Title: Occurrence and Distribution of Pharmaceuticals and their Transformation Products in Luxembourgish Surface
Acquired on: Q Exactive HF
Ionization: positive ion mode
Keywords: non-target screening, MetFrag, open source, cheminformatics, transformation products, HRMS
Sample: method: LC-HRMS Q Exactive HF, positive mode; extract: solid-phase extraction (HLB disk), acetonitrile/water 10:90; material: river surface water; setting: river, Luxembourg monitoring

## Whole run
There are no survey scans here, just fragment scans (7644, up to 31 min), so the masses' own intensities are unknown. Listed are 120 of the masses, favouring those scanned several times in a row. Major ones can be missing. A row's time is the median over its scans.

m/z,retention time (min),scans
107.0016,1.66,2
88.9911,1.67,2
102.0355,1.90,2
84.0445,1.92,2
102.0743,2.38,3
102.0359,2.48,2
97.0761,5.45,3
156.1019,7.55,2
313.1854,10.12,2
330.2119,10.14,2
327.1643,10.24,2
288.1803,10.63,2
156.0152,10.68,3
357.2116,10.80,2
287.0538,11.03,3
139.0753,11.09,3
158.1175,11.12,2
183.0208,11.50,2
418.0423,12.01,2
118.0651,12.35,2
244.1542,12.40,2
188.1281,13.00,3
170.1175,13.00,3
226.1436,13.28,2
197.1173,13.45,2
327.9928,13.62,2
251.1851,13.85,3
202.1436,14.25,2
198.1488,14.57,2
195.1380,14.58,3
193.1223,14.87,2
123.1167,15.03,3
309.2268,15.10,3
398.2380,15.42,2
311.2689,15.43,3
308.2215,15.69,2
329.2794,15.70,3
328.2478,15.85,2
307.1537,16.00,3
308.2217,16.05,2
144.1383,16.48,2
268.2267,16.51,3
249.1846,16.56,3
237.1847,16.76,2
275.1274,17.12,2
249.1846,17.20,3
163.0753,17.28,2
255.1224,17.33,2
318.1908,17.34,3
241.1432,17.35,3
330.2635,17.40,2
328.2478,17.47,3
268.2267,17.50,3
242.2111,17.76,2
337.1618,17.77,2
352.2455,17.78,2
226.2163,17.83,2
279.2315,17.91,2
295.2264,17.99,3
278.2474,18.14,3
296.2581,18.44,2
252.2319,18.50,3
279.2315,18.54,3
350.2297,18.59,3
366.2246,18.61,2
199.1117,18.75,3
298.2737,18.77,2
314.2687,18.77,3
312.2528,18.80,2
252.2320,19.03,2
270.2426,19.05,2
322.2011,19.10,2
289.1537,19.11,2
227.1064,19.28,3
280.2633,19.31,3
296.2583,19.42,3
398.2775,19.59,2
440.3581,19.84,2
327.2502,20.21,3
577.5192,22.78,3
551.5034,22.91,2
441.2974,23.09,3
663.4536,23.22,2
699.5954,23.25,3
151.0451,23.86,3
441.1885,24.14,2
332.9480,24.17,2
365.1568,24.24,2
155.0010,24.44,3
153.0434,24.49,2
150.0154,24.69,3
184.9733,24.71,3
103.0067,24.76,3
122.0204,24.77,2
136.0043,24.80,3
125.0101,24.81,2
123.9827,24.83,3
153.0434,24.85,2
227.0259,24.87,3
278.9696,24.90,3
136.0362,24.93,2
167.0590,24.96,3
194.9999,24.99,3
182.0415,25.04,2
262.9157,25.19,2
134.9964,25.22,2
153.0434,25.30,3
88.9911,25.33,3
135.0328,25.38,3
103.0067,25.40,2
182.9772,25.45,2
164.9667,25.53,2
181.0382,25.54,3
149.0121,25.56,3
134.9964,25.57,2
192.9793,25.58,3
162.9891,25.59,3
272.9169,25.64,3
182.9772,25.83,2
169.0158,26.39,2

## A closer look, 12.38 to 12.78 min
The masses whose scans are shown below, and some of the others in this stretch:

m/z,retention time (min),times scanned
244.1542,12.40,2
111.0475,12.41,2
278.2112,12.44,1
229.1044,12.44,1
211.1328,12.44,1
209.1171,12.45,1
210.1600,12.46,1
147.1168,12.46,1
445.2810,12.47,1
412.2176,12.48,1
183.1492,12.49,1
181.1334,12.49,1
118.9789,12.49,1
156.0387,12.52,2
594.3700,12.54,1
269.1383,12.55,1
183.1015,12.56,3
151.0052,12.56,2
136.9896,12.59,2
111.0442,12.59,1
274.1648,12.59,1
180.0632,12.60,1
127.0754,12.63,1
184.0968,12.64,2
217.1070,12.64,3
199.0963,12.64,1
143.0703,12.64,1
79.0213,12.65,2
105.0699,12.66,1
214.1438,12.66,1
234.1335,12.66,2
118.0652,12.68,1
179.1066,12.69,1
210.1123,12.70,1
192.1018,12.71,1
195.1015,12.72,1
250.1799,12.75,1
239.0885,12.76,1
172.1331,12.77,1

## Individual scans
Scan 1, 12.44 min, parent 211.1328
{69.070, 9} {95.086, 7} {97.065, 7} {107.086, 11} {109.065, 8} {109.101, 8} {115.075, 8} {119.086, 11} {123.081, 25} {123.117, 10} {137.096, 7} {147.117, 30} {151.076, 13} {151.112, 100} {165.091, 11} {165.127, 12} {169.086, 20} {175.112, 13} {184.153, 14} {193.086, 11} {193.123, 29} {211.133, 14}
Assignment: C12H19O3+; most likely C12H18O3 as [M+H]+. No structure assigned. Confidence 0.82.

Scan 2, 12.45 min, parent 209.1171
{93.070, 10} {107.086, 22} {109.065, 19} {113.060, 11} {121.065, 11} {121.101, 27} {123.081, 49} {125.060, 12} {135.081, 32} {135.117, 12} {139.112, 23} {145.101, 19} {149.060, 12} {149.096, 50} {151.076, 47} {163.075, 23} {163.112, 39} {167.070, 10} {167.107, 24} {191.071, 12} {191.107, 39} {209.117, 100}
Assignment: The ion is C12H17O3+. Confidence 1.00.

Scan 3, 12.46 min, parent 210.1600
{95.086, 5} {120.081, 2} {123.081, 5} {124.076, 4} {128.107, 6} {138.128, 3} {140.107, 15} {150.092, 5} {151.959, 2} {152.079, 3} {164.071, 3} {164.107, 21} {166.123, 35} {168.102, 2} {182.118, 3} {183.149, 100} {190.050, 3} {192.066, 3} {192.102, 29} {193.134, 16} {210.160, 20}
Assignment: C11H20N3O+; most likely C11H19N3O as [M+H]+. No structure assigned. Confidence 0.83.

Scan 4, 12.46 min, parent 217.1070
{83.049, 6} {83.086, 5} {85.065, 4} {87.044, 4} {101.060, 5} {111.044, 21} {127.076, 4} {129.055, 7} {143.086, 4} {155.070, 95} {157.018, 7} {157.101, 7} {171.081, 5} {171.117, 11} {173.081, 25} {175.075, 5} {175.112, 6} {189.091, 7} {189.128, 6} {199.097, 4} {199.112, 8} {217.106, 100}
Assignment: Tentative formulas, best first: C10H17O5+, score 0.82. If right, neutral C10H16O5, [M+H]+. Assuming C10H17O5+: fragment formulas: 173.081 C8H13O4+, 155.070 C8H11O3+, 129.055 C6H9O3+, 111.044 C6H7O2+, 101.060 C5H9O2+, 83.049 C5H7O+. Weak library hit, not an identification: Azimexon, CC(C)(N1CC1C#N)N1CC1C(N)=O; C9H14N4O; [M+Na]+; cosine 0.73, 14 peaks.

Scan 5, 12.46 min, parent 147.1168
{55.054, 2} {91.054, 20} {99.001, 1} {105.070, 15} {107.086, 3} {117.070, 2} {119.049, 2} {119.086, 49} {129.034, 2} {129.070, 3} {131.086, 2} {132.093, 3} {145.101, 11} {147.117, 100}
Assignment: The ion is C11H15+. Confidence 1.00.

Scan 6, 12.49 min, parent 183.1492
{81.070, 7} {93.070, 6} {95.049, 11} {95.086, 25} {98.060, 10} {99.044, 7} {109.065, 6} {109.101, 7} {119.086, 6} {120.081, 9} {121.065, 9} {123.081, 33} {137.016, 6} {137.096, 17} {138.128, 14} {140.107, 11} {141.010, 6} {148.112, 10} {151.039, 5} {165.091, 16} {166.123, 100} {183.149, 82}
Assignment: The ion is C10H19N2O+. Confidence 0.91.

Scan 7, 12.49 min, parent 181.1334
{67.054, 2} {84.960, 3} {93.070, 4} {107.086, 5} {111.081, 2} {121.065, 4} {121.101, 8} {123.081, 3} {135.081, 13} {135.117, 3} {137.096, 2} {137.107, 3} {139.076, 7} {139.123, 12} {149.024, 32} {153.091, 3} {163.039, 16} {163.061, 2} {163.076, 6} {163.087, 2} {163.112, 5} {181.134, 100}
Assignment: Losses from the precursor: C2H2O to 139.123. Assigned product ions: 139.123 C8H15N2+, 135.081 C9H11O+, 121.101 C9H13+, 107.086 C8H11+. Best ion formula, uncertain: C10H17N2O+.

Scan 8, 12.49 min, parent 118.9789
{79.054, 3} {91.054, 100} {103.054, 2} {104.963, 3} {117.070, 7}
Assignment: Formula: undetermined. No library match.

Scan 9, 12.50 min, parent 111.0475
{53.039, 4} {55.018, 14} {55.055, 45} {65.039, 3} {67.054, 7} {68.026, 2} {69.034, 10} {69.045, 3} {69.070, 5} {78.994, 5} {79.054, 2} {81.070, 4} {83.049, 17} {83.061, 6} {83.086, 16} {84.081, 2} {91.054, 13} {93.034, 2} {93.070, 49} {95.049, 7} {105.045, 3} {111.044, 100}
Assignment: Formula: undetermined. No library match.

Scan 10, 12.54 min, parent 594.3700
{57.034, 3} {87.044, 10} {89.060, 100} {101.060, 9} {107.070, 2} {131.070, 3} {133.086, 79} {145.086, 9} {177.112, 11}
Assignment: Assigned product ions: 133.086 C6H13O3+, 89.060 C4H9O2+. C25H56NO14+; most likely C25H52O14 as [M+NH4]+. No structure assigned. Confidence 0.97. Class: Glycerolipids.
Structure candidates for C25H52O14 [M+NH4]+, most likely first:
- OCCOCCOCCOCCOCCOCCOCC(O)COCCOCCOCCOCCOCCO (in silico) 7%
- OCCOCCOCCOCCOCCOCCOCCOCCOCCOCCOCCOCC(O)CO (in silico) 5%
- COC(O)COCCOCCOCCOCCOCCOCCOCCOCCOCCOCCOCCO 4%
- OCCOCCOCCOCCOCCOCCOCCOCC(O)COCCOCCOCCOCCO (in silico) 3%
- not listed 81%

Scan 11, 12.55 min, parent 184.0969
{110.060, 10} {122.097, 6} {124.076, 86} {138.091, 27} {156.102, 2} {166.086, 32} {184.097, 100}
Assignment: C9H14NO3+; most likely C9H13NO3 as [M+H]+. No structure assigned. Confidence 0.92.
Structure candidates for C9H13NO3 [M+H]+, most likely first:
- CC1(C)OC(=O)C2C(=O)NCCC21 7%
- O=C(O)CC12CCCN1C(=O)CC2 (in silico) 4%
- not listed 89%

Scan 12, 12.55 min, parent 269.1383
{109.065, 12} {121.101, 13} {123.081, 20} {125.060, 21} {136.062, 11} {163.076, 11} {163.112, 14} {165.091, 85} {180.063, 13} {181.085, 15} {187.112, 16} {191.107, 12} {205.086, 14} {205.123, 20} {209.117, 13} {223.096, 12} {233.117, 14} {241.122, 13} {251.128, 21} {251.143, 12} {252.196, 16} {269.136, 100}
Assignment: Losses from the precursor: H2O to 251.128, 2 H2O to 233.117, CH2O2 + H2O to 205.123, C6H10O4 to 123.081. Low-mass fragments fit 163.112 C11H15O+, 125.060 C7H9O2+, 123.081 C8H11O+, 121.101 C9H13+, 109.065 C7H9O+. Tentative formulas, best first: C14H21O5+, score 0.89. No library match.

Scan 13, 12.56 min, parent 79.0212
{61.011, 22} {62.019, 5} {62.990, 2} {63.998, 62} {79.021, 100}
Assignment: Losses from the precursor: H2O to 61.011. Dimethyl sulfoxide, C[S+](C)[O-]; C2H6OS, [M+H]+. No standard was run. Confidence 0.90.
Structure candidates for C2H6OS [M+H]+, most likely first:
- Dimethyl sulfoxide, C[S+](C)[O-] 90%
- not listed 10%

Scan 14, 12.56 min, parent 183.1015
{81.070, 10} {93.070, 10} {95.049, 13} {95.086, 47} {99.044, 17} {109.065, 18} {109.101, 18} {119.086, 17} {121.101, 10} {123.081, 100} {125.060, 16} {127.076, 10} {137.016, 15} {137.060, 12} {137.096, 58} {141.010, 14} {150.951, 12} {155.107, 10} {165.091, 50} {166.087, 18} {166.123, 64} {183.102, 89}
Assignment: Losses from the precursor: H2O to 165.091, CH2O2 to 137.096, C2H4O2 to 123.081, C2H2O3 to 109.101. Low-mass fragments fit 137.096 C9H13O+, 123.081 C8H11O+, 109.101 C8H13+, 109.065 C7H9O+, 95.086 C7H11+. Formula: undetermined. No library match.

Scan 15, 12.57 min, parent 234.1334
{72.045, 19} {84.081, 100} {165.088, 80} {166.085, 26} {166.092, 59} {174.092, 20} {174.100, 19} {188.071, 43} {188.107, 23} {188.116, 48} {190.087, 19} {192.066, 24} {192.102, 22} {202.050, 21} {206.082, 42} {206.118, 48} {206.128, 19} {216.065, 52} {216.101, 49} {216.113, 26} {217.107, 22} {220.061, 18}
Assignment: Losses from the precursor: NH3 to 217.107. Best ion formula, uncertain: C10H20NO5+. The call may need more than this one scan.

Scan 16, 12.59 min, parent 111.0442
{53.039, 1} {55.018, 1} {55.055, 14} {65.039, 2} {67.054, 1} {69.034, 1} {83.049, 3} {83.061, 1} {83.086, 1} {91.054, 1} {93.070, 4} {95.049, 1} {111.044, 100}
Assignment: Losses from the precursor: CO to 83.049, CH2O2 to 65.039. Fragment formulas: 83.049 C5H7O+, 65.039 C5H5+, 55.055 C4H7+, 55.018 C3H3O+. C6H7O2+; most likely C6H6O2 as [M+H]+. No structure assigned. Confidence 0.79.
Structure candidates for C6H6O2 [M+H]+, most likely first:
- Resorcinol, Oc1cccc(O)c1 6%
- Hydroquinone, Oc1ccc(O)cc1 6%
- not listed 88%

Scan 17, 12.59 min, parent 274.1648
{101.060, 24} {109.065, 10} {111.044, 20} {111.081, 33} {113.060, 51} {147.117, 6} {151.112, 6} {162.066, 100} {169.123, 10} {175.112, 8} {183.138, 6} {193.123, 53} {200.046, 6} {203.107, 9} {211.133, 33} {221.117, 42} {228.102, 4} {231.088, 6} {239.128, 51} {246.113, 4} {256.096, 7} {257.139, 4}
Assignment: Losses from the precursor: H2O + NH3 to 239.128. Peaks explained: 239.128 C13H19O4+, 221.117 C13H17O3+, 193.123 C12H17O2+, 113.060 C6H9O2+. C13H24NO5+; most likely C13H20O5 as [M+NH4]+. No structure assigned. Confidence 0.95.
Structure candidates for C13H20O5 [M+NH4]+, most likely first:
- CC1CC(C)(C2OC(=O)C(C)C(O)C2C)OC1=O 37%
- CC(=O)C1(C)CC2(O)CC(C)(C(C)=O)OC2(C)O1 8%
- not listed 55%

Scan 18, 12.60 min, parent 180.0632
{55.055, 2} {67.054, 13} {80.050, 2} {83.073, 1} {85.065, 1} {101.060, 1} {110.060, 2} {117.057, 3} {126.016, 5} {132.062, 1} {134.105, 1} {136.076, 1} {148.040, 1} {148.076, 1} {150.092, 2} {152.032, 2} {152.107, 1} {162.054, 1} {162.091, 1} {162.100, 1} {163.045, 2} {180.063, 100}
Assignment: Losses from the precursor: C2H4 to 152.032. Best ion formula, uncertain: C7H9F3NO+. Confidence 0.54.
Structure candidates for C7H8F3NO [M+H]+, most likely first:
- O=C(N1C=CCCC1)C(F)(F)F (in silico) 13%
- not listed 87%

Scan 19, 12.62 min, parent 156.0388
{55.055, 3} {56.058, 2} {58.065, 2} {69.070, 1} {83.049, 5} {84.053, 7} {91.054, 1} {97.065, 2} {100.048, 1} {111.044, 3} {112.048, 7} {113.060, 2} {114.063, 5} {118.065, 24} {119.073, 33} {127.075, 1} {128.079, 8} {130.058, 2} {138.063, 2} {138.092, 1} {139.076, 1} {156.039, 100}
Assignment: Formula: undetermined. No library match.

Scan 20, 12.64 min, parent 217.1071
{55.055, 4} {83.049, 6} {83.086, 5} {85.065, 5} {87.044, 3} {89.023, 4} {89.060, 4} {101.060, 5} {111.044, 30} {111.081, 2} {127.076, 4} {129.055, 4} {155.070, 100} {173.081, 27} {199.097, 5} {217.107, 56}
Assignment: Fragments: 173.081 C8H13O4+, 155.070 C8H11O3+, 111.044 C6H7O2+, 83.049 C5H7O+. [M+H]+ of C10H16O5; a weak lead is Lactone G (AA-DEG), O=C1CCCCC(=O)OCCOCCO1 or something close to it. Confidence 0.62.
Structure candidates for C10H16O5 [M+H]+, most likely first:
- Lactone G (AA-DEG), O=C1CCCCC(=O)OCCOCCO1 47%
- not listed 53%

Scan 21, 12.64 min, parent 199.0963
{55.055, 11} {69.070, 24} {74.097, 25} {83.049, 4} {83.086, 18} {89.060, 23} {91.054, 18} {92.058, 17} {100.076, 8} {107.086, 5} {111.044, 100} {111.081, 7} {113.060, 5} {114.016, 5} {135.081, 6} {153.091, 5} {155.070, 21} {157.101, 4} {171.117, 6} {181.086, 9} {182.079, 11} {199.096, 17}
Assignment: The ion is C10H15O4+. Confidence 0.99.

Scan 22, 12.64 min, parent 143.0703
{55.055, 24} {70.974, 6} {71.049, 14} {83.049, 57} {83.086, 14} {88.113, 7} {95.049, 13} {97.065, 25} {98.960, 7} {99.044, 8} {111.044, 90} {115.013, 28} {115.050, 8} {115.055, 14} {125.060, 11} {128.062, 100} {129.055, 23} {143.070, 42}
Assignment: Losses from the precursor: H2O to 125.060, CH4O to 111.044, CH2O2 to 97.065, C2H4O2 to 83.049. Fragments: 111.044 C6H7O2+, 97.065 C6H9O+, 83.049 C5H7O+. The ion is C7H11O3+. Confidence 0.97.

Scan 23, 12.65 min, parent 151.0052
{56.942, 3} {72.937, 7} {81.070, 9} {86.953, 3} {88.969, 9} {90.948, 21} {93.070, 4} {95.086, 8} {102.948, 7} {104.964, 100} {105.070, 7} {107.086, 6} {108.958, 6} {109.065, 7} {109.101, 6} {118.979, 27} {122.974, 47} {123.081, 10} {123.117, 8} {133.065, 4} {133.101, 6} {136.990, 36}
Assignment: Likely inorganic or metal-containing ion. Confidence 0.80.

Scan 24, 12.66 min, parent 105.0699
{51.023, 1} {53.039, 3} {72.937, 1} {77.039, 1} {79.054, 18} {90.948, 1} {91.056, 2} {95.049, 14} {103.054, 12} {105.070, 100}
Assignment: The ion is C8H9+.

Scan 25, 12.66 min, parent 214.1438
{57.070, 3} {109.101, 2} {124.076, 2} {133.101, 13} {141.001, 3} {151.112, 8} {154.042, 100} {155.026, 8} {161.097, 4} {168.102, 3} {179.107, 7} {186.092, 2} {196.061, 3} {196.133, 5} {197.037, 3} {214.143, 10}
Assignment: The ion is C11H20NO3+.

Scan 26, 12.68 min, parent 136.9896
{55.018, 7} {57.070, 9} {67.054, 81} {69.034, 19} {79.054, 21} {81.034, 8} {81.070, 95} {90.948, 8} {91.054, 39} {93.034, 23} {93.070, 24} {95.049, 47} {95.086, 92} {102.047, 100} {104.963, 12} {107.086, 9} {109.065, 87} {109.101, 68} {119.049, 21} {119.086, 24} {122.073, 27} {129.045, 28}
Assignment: Reads as iron adduct ion (FeC2H9O3+). This scan alone may not settle the call. Confidence 0.95.

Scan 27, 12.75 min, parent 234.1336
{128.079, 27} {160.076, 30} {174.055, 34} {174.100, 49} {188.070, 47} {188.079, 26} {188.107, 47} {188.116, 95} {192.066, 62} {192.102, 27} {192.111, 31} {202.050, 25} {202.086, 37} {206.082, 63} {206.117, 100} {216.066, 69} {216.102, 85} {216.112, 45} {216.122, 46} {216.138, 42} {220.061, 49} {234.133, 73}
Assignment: Best ion formula, uncertain: C10H20NO5+. This ion alone may not settle the call.

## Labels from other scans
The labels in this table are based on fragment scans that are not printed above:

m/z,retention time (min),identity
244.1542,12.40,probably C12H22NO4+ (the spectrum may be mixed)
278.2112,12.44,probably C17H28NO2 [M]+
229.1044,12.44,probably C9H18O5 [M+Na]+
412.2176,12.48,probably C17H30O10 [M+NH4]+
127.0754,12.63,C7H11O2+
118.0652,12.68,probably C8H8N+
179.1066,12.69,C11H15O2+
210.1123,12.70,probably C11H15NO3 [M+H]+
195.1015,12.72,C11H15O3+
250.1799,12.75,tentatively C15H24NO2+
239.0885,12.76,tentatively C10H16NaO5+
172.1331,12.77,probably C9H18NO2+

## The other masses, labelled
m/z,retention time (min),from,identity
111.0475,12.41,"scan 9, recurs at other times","unlabelled (perhaps background, or a peak's tail)"
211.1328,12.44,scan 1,probably C12H18O3 [M+H]+
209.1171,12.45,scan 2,C12H17O3+
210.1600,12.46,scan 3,probably C11H19N3O [M+H]+
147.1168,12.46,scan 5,C11H15+
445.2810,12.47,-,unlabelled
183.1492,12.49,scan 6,C10H19N2O+
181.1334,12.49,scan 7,tentatively C10H17N2O+
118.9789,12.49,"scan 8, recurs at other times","unlabelled (perhaps background, or a peak's tail)"
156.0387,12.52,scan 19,unlabelled
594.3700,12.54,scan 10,"probably C25H52O14 [M+NH4]+, in a PEG-type series, so probably a contaminant"
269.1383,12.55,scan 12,unlabelled
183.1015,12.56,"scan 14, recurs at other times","unlabelled (perhaps background, or a peak's tail)"
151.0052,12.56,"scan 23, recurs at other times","probably an inorganic or metal-containing ion (perhaps background, or a peak's tail)"
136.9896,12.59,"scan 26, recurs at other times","probably an iron adduct ion (perhaps background, or a peak's tail)"
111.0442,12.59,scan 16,probably C6H6O2 [M+H]+
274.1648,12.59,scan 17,probably C13H20O5 [M+NH4]+
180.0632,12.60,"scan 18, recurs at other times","tentatively C7H9F3NO+ (perhaps background, or a peak's tail)"
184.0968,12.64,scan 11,probably C9H13NO3 [M+H]+
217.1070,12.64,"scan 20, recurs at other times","tentatively Lactone G (AA-DEG) or an isomer, C10H16O5 [M+H]+, usually a lab contaminant (perhaps background, or a peak's tail)"
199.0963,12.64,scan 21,C10H15O4+
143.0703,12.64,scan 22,C7H11O3+
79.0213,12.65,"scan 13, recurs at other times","Dimethyl sulfoxide, C2H6OS [M+H]+, usually a lab contaminant (perhaps background, or a peak's tail)"
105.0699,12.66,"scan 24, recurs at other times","probably C8H9+ (perhaps background, or a peak's tail)"
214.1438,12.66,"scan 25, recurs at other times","probably C11H20NO3+ (perhaps background, or a peak's tail)"
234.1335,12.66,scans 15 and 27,tentatively C10H20NO5+
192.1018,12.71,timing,probably [M+H-H2O]+ of the molecule that gives 210.1123 (C11H15NO3)

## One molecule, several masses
- At 12.70 min, 2 masses probably come from one molecule, C11H15NO3: 210.1123 [M+H]+ and 192.1018 [M+H-H2O]+.